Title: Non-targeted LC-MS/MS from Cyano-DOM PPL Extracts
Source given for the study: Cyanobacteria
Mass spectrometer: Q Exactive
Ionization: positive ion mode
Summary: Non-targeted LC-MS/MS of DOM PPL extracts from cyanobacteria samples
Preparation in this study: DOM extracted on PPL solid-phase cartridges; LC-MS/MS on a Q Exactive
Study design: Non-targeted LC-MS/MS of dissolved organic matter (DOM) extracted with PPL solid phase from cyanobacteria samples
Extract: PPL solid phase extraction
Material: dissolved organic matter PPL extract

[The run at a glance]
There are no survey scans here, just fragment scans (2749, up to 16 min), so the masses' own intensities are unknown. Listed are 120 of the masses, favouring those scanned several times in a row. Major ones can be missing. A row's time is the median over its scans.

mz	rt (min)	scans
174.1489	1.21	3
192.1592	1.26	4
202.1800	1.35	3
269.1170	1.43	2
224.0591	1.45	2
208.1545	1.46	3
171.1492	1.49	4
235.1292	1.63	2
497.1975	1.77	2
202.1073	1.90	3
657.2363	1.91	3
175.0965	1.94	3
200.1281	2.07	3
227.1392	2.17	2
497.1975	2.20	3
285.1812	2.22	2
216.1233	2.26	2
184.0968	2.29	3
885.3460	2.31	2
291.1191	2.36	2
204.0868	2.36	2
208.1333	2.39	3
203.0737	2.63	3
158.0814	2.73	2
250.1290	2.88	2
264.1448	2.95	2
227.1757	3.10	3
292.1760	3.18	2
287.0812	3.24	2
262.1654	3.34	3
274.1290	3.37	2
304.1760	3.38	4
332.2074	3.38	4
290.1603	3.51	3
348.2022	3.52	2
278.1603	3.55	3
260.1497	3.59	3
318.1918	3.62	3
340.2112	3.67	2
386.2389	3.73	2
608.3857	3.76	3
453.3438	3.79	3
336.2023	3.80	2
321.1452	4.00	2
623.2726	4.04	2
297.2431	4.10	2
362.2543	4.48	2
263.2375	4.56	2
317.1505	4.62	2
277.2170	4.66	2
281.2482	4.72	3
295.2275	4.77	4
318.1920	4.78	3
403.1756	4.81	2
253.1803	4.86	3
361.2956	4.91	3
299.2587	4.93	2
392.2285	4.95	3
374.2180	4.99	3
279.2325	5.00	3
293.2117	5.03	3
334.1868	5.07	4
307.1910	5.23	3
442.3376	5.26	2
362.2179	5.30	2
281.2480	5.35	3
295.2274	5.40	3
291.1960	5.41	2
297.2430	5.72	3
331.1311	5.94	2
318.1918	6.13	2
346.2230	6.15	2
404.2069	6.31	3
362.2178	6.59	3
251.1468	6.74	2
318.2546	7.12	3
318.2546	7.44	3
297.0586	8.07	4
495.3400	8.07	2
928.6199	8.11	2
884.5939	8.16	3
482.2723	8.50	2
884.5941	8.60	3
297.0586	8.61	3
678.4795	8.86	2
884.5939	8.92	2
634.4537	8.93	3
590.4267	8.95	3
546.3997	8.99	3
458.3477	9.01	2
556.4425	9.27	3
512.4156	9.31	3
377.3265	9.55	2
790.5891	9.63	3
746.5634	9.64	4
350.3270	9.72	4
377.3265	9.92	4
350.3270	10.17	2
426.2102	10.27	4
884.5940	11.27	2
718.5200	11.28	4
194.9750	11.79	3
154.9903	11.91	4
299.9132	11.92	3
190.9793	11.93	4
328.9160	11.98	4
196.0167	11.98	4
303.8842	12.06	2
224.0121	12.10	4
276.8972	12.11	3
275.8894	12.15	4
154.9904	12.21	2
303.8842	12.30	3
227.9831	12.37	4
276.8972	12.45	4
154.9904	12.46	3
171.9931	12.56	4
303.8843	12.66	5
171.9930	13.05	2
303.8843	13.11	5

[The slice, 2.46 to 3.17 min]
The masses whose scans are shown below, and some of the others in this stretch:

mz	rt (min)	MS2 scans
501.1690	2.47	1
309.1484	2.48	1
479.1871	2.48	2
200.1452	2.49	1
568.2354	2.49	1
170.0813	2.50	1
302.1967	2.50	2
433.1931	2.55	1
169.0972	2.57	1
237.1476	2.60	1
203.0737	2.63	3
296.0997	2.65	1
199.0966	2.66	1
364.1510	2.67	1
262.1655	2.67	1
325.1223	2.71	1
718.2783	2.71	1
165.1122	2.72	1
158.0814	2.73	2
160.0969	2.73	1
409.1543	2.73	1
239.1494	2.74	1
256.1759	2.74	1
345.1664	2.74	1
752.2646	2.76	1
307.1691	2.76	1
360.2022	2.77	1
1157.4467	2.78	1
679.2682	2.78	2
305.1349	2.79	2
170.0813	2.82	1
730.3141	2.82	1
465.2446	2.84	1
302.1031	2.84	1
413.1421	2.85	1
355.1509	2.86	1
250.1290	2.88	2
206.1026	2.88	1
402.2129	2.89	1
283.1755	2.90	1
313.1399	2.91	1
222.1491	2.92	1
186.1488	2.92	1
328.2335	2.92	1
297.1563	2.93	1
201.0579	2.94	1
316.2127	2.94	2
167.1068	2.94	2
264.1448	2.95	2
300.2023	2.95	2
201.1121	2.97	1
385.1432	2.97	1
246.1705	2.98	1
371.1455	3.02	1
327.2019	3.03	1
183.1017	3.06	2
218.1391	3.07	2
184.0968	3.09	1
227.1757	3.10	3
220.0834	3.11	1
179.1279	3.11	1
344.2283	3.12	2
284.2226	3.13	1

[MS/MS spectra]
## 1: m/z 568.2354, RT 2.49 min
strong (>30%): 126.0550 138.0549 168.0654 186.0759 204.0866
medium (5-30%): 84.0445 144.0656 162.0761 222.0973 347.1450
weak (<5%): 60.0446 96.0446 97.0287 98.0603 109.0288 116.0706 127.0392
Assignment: Likely formula C22H37N3O14 ([M+H]+, ion C22H38N3O14+). Estimated probability 0.99. Likely class: Organooxygen compounds.
Ranked candidates for C22H37N3O14 [M+H]+: (NAG)(NAM)-A, CC(=O)NC1C(OC2C(CO)OC(O)C(NC(C)=O)C2OC(C)C(=O)NC(C)C(=O)O)OC(CO)C(O)C1O 0.11; CC(=O)NC1C(O)OC(CO)C(OC2OC(CO)C(O)C(OC(C)C(=O)NC(C)C(=O)O)C2NC(C)=O)C1O (in silico) 0.05; none of these 0.84
Peak formulas, by exact mass: 84.0445 C4H6NO+; 126.0550 C6H8NO2+; 138.0549 C7H8NO2+; 144.0656 C6H10NO3+; 162.0761 C6H12NO4+; 168.0654 C8H10NO3+; 186.0759 C8H12NO4+; 204.0866 C8H14NO5+; 222.0973 C8H16NO6+; 347.1450 C14H23N2O8+

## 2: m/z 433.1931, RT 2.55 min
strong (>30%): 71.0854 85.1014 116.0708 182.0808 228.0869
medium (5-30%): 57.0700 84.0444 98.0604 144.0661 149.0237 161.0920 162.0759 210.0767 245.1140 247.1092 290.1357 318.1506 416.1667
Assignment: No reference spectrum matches. No confident formula. Mass differences fit NH3 to 416.1667. Fragments with one fitting formula: 161.0920 C6H13N2O3+, 144.0661 C6H10NO3+, 116.0708 C5H10NO2+, 98.0604 C5H8NO+, 85.1014 C6H13+, 84.0444 C4H6NO+, 71.0854 C5H11+, 57.0700 C4H9+.

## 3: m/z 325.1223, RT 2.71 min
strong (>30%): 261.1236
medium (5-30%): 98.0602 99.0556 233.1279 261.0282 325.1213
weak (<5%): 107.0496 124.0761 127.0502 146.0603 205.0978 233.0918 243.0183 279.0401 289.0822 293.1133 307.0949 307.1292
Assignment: Likely formula C15H20N2O4S ([M+H]+, ion C15H21N2O4S+). Estimated probability 0.76. Likely class: Carboxylic acids and derivatives.
Peak formulas, by exact mass: 98.0602 C5H8NO+; 99.0556 C4H7N2O+; 107.0496 C7H7O+; 233.1279 C13H17N2O2+; 261.1236 C14H17N2O3+; 325.1213 precursor

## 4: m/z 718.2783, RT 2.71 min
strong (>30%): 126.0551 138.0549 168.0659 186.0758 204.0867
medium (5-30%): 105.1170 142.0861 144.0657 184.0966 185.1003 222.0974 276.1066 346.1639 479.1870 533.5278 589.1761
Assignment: Likely formula C28H47NO20 ([M+H]+, ion C28H48NO20+). Estimated probability 0.89.
Peak formulas, by exact mass: 126.0551 C6H8NO2+; 138.0549 C7H8NO2+; 142.0861 C7H12NO2+; 144.0657 C6H10NO3+; 168.0659 C8H10NO3+; 184.0966 C9H14NO3+; 186.0758 C8H12NO4+; 204.0867 C8H14NO5+; 222.0974 C8H16NO6+; 276.1066 C11H18NO7+; 346.1639 C19H24NO5+; 589.1761 C25H33O16+

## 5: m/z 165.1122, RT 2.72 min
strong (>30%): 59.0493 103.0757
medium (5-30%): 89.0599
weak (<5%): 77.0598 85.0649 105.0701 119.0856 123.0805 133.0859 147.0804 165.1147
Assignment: Likely Triethylene glycol monomethyl ether, COCCOCCOCCO (C7H16O4, [M+H]+). Estimated probability 0.75. Likely class: Organooxygen compounds.
Ranked candidates for C7H16O4 [M+H]+: Triethylene glycol monomethyl ether, COCCOCCOCCO 0.75; none of these 0.25
Peak formulas, by exact mass: 59.0493 C3H7O+; 89.0599 C4H9O2+; 103.0757 C5H11O2+ (piece *CCOCCOC)

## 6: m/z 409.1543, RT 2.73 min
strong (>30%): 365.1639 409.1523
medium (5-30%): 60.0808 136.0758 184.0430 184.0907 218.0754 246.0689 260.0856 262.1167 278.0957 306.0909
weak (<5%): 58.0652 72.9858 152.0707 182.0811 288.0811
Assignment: Ion formula probably C18H25N4O5S+. Estimated probability 0.87.
Peak formulas, by exact mass: 60.0808 C3H10N+; 136.0758 C8H10NO+; 182.0811 C9H12NO3+; 184.0430 C8H10NO2S+; 184.0907 C8H14N3S+; 218.0754 C11H12N3S+; 246.0689 C12H12N3OS+; 260.0856 C13H14N3OS+; 278.0957 C13H16N3O2S+; 306.0909 C14H16N3O3S+; 365.1639 C17H25N4O3S+; 409.1523 precursor

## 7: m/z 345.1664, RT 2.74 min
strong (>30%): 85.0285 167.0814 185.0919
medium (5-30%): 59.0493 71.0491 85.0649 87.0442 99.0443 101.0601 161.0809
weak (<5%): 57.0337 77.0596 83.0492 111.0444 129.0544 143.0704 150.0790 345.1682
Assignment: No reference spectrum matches. Ranked ion formulas (unconfirmed): C15H25N2O7+, score 0.63. The first would be C15H24N2O7 as [M+H]+. If C15H25N2O7+: fragment formulas: 185.0919 C8H13N2O3+, 167.0814 C8H11N2O2+, 161.0809 C7H13O4+, 111.0444 C6H7O2+, 101.0601 C5H9O2+, 99.0443 C5H7O2+, 87.0442 C4H7O2+, 85.0649 C5H9O+, 85.0285 C4H5O2+, 83.0492 C5H7O+, 71.0491 C4H7O+, 59.0493 C3H7O+.

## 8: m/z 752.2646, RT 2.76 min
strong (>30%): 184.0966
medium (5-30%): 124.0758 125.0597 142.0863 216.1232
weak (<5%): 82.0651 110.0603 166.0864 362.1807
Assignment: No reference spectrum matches. Ranked ion formulas (unconfirmed): C24H50NO25+, score 0.49; C28H50NO20S+, score 0.49. Fragments with one fitting formula: 142.0863 C7H12NO2+, 124.0758 C7H10NO+.

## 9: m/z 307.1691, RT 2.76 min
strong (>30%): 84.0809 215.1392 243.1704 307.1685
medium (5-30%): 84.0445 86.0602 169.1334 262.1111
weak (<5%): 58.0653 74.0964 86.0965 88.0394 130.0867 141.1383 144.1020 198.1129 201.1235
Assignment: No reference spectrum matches. Ranked ion formulas (unconfirmed): C13H27N2O4S+, score 0.85. The first would be C13H26N2O4S as [M+H]+. If C13H27N2O4S+: fragments: 262.1111 C11H20NO4S+, 243.1704 C12H23N2O3+, 215.1392 C10H19N2O3+, 169.1334 C9H17N2O+, 88.0394 C3H6NO2+, 86.0965 C5H12N+, 86.0602 C4H8NO+, 84.0809 C5H10N+, 84.0445 C4H6NO+.

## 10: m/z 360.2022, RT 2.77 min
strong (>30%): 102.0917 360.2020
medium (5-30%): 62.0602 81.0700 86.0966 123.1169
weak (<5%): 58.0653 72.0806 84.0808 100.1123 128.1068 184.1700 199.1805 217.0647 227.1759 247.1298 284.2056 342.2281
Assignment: Likely formula C17H29NO7 ([M+H]+, ion C17H30NO7+). Estimated probability 0.90.
Ranked candidates for C17H29NO7 [M+H]+: CC1(C)CC(OC(=O)CC(CC(=O)O)C(=O)O)CC(C)(C)N1CCO (in silico) 0.13; none of these 0.87
Peak formulas, by exact mass: 62.0602 C2H8NO+; 81.0700 C6H9+; 86.0966 C5H12N+; 102.0917 C5H12NO+; 123.1169 C9H15+; 128.1068 C7H14NO+; 360.2020 precursor

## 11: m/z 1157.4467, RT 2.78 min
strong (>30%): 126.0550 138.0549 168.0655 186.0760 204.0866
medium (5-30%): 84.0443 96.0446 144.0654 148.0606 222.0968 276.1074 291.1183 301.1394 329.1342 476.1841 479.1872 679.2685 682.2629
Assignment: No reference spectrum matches. No confident formula. Fragments with one fitting formula: 144.0654 C6H10NO3+, 126.0550 C6H8NO2+, 96.0446 C5H6NO+, 84.0443 C4H6NO+.

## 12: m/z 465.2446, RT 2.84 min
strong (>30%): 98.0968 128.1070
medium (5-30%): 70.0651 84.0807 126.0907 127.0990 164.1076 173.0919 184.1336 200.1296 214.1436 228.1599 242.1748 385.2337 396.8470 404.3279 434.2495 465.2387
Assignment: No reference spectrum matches. Ranked ion formulas (unconfirmed): C20H37N2O10+, score 0.33; C21H33N6O6+, score 0.27. Fragments with one fitting formula: 173.0919 C7H13N2O3+, 164.1076 C10H14NO+, 128.1070 C7H14NO+, 98.0968 C6H12N+, 84.0807 C5H10N+, 70.0651 C4H8N+. Possible markers: 70.0651 (proline immonium).

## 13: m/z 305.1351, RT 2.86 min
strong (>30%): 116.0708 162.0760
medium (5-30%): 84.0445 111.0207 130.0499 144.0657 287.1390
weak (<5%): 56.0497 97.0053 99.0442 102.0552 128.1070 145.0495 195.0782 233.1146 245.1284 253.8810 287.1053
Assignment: Likely formula C12H20N2O7 ([M+H]+, ion C12H21N2O7+). Estimated probability 0.85. Likely class: Carboxylic acids and derivatives.
Peak formulas, by exact mass: 84.0445 C4H6NO+; 116.0708 C5H10NO2+; 130.0499 C5H8NO3+; 144.0657 C6H10NO3+; 145.0495 C6H9O4+; 162.0760 C6H12NO4+

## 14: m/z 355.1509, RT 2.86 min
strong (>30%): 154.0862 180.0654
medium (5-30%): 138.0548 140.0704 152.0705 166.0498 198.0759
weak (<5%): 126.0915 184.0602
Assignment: Likely formula C16H22N2O7 ([M+H]+, ion C16H23N2O7+). A better scan would help confirm this. Estimated probability 0.76.
Peak formulas, by exact mass: 138.0548 C7H8NO2+; 140.0704 C7H10NO2+; 152.0705 C8H10NO2+; 154.0862 C8H12NO2+; 166.0498 C8H8NO3+; 180.0654 C9H10NO3+; 198.0759 C9H12NO4+

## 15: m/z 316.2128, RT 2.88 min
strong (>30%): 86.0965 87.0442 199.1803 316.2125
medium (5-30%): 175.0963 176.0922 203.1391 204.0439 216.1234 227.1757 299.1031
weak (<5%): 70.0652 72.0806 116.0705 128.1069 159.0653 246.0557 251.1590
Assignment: Likely formula C16H29NO5 ([M+H]+, ion C16H30NO5+). A better scan would help confirm this. Estimated probability 0.89.
Ranked candidates for C16H29NO5 [M+H]+: COC(=O)CCC(=O)OCCN1C(C)(C)CC(O)CC1(C)C 0.40; C=C(CC(=O)OC)OOCCN1C(C)(C)CC(O)CC1(C)C 0.05; COC(=O)CCC(=O)OCCN1C(C)(C)CCC(O)C1(C)C 0.03; none of these 0.52
Peak formulas, by exact mass: 70.0652 C4H8N+; 72.0806 C4H10N+; 86.0965 C5H12N+; 87.0442 C4H7O2+; 128.1069 C7H14NO+; 159.0653 C7H11O4+; 175.0963 C8H15O4+; 176.0922 C7H14NO4+; 216.1234 C10H18NO4+; 316.2125 precursor

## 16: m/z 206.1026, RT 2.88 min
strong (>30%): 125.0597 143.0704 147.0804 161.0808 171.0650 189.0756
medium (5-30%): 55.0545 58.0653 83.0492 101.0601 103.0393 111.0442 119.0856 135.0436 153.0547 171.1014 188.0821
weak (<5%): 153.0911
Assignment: Likely formula C8H12O5 ([M+NH4]+, ion C8H16NO5+). Estimated probability 0.88.
Peak formulas, by exact mass: 55.0545 C4H7+; 83.0492 C5H7O+; 101.0601 C5H9O2+; 103.0393 C4H7O3+; 111.0442 C6H7O2+; 125.0597 C7H9O2+; 135.0436 C8H7O2+; 143.0704 C7H11O3+; 153.0547 C8H9O3+; 161.0808 C7H13O4+; 171.0650 C8H11O4+; 189.0756 C8H13O5+

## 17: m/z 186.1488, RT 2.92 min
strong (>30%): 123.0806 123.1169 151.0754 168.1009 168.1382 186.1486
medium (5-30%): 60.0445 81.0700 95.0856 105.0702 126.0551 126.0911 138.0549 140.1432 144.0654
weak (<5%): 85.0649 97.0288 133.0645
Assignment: Likely formula C10H19NO2 ([M+H]+, ion C10H20NO2+). Estimated probability 0.80.
Peak formulas, by exact mass: 60.0445 C2H6NO+; 81.0700 C6H9+; 85.0649 C5H9O+; 95.0856 C7H11+; 97.0288 C5H5O2+; 105.0702 C8H9+; 123.0806 C8H11O+; 123.1169 C9H15+; 126.0911 C7H12NO+; 140.1432 C9H18N+; 168.1382 C10H18NO+; 186.1486 precursor

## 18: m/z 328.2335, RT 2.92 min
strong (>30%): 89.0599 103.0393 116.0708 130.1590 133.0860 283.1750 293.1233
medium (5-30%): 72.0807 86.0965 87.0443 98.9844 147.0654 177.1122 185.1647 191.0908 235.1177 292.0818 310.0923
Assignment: Ion formula probably C14H34NO7+. A better scan would help confirm this. Estimated probability 0.79.
Peak formulas, by exact mass: 87.0443 C4H7O2+; 89.0599 C4H9O2+; 103.0393 C4H7O3+; 133.0860 C6H13O3+; 147.0654 C6H11O4+; 177.1122 C8H17O4+; 283.1750 C12H27O7+

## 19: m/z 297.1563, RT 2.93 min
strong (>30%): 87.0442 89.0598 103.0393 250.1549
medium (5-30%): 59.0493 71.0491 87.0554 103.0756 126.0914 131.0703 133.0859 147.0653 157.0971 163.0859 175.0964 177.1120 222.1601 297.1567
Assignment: Reads as magnesium adduct ion (MgC15H24NO2Na+). Estimated probability 0.54.

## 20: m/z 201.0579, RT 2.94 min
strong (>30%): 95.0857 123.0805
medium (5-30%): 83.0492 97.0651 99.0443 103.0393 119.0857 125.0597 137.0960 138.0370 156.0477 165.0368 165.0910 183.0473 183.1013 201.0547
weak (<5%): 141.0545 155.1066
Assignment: Ion formula probably C9H13O3S+. Estimated probability 0.59.
Peak formulas, by exact mass: 83.0492 C5H7O+; 95.0857 C7H11+; 97.0651 C6H9O+; 99.0443 C5H7O2+; 103.0393 C4H7O3+; 119.0857 C9H11+; 123.0805 C8H11O+; 125.0597 C7H9O2+; 137.0960 C9H13O+; 141.0545 C7H9O3+; 165.0368 C9H9OS+; 183.0473 C9H11O2S+

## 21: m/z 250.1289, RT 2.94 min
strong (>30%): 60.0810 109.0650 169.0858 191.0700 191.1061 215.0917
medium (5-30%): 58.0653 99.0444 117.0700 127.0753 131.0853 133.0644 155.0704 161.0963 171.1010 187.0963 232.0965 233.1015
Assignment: Composition C10H20NO6+; not identified further. Estimated probability 1.00.
Peak formulas, by exact mass: 99.0444 C5H7O2+; 109.0650 C7H9O+; 117.0700 C9H9+; 127.0753 C7H11O2+; 133.0644 C9H9O+; 155.0704 C8H11O3+; 169.0858 C9H13O3+; 171.1010 C9H15O3+; 187.0963 C9H15O4+; 215.0917 C10H15O5+; 233.1015 C10H17O6+

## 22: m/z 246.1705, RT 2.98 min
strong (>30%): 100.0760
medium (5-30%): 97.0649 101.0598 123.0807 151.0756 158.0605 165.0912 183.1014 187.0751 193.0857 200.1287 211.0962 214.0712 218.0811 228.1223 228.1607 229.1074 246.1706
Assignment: Composition C12H24NO4+; not identified further. A better scan would help confirm this. Estimated probability 0.95.
Peak formulas, by exact mass: 97.0649 C6H9O+; 101.0598 C5H9O2+; 123.0807 C8H11O+; 151.0756 C9H11O2+; 165.0912 C10H13O2+; 183.1014 C10H15O3+; 200.1287 C10H18NO3+; 228.1607 C12H22NO3+; 246.1706 precursor

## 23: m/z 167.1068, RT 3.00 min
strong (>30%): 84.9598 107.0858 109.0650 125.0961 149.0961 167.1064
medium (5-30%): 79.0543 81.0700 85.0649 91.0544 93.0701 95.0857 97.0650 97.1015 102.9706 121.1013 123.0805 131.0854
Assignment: Likely formula C10H14O2 ([M+H]+, ion C10H15O2+). Estimated probability 0.83.
Peak formulas, by exact mass: 79.0543 C6H7+; 81.0700 C6H9+; 85.0649 C5H9O+; 91.0544 C7H7+; 93.0701 C7H9+; 95.0857 C7H11+; 97.0650 C6H9O+; 97.1015 C7H13+; 107.0858 C8H11+; 109.0650 C7H9O+; 121.1013 C9H13+; 123.0805 C8H11O+; 125.0961 C8H13O+; 131.0854 C10H11+; 149.0961 C10H13O+; 167.1064 precursor

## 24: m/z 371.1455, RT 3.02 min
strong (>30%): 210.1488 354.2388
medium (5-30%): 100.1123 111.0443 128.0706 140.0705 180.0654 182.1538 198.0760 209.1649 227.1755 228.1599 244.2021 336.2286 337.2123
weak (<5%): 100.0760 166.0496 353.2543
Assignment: Ion formula probably C16H23N2O8+. A better scan would help confirm this. Estimated probability 0.88.
Peak formulas, by exact mass: 100.0760 C5H10NO+; 100.1123 C6H14N+; 111.0443 C6H7O2+; 128.0706 C6H10NO2+; 140.0705 C7H10NO2+; 180.0654 C9H10NO3+; 182.1538 C11H20NO+; 198.0760 C9H12NO4+; 209.1649 C12H21N2O+; 210.1488 C12H20NO2+

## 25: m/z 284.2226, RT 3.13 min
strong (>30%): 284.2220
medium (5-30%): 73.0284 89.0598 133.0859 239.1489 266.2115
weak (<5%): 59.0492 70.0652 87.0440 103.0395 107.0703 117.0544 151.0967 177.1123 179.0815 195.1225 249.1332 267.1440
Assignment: Ion formula probably C16H30NO3+. Estimated probability 0.64.
Ranked candidates for C16H29NO3 [M+H]+: 2-[1-[(heptanoylamino)methyl]cyclohexyl]acetic acid, CCCCCCC(=O)NCC1(CC(=O)O)CCCCC1 0.10; none of these 0.90
Peak formulas, by exact mass: 70.0652 C4H8N+; 73.0284 C3H5O2+; 266.2115 C16H28NO2+; 284.2220 precursor

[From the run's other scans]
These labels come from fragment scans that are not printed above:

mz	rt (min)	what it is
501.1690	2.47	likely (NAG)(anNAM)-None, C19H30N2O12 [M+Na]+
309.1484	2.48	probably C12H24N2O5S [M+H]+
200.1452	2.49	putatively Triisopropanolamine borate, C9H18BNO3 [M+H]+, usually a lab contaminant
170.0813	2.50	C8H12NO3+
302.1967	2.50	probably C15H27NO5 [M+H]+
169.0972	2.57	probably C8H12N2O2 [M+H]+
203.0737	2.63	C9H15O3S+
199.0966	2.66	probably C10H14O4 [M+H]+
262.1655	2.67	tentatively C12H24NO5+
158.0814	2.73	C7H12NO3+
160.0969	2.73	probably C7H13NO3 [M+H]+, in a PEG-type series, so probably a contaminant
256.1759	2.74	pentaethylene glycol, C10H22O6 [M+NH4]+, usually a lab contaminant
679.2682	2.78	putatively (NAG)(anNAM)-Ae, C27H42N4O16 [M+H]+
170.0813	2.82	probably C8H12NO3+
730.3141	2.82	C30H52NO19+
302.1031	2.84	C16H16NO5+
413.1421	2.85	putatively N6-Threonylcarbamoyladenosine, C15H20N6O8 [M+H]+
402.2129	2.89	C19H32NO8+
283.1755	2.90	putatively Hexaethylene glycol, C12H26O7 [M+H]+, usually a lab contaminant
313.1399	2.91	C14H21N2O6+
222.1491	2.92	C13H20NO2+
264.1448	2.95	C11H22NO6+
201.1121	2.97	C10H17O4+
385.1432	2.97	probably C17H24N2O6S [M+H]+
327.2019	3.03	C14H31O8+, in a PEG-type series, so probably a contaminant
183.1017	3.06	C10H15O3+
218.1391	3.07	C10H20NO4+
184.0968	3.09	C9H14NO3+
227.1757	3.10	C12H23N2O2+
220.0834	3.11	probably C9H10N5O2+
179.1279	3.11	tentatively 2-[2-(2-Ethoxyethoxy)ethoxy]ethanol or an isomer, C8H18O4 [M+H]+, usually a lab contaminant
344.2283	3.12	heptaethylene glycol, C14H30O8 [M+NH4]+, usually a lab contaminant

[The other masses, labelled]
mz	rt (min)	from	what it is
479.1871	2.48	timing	probably [M+H]+ of the molecule that gives 501.1690 (likely (NAG)(anNAM)-None)
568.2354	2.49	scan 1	probably C22H37N3O14 [M+H]+
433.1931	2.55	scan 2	no label
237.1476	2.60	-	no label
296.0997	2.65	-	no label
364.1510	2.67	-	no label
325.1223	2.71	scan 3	probably C15H20N2O4S [M+H]+
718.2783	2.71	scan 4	probably C28H47NO20 [M+H]+
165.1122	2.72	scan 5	likely Triethylene glycol monomethyl ether, C7H16O4 [M+H]+, usually a lab contaminant
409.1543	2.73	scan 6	tentatively C18H25N4O5S+
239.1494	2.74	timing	probably [M+H]+ of the molecule that gives 256.1759 (pentaethylene glycol), usually a lab contaminant
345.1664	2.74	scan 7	no label
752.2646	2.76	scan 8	no label
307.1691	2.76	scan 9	no label
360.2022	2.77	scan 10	probably C17H29NO7 [M+H]+
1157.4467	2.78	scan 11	no label
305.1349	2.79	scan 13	probably C12H20N2O7 [M+H]+
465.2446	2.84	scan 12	no label
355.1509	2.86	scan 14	probably C16H22N2O7 [M+H]+
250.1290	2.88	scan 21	C10H20NO6+
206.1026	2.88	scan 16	probably C8H12O5 [M+NH4]+
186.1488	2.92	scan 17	probably C10H19NO2 [M+H]+
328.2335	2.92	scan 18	tentatively C14H34NO7+
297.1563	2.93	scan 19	probably a magnesium adduct ion
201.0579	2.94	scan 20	tentatively C9H13O3S+
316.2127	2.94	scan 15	probably C16H29NO5 [M+H]+
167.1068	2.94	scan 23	probably C10H14O2 [M+H]+
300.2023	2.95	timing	probably [M+NH4]+ of the molecule that gives 283.1755 (putatively Hexaethylene glycol), usually a lab contaminant
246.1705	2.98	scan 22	probably C12H24NO4+
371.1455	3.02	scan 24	tentatively C16H23N2O8+
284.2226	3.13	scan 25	tentatively C16H30NO3+

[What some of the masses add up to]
- At 2.47 min, 2 masses probably come from one molecule, likely (NAG)(anNAM)-None (C19H30N2O12): 501.1690 [M+Na]+ and 479.1871 [M+H]+.
- At 2.74 min, 2 masses probably come from one molecule, pentaethylene glycol (C10H22O6), usually a lab contaminant: 256.1759 [M+NH4]+ and 239.1494 [M+H]+.
- At 2.90 min, 2 masses probably come from one molecule, putatively Hexaethylene glycol (C12H26O7), usually a lab contaminant: 283.1755 [M+H]+ and 300.2023 [M+NH4]+.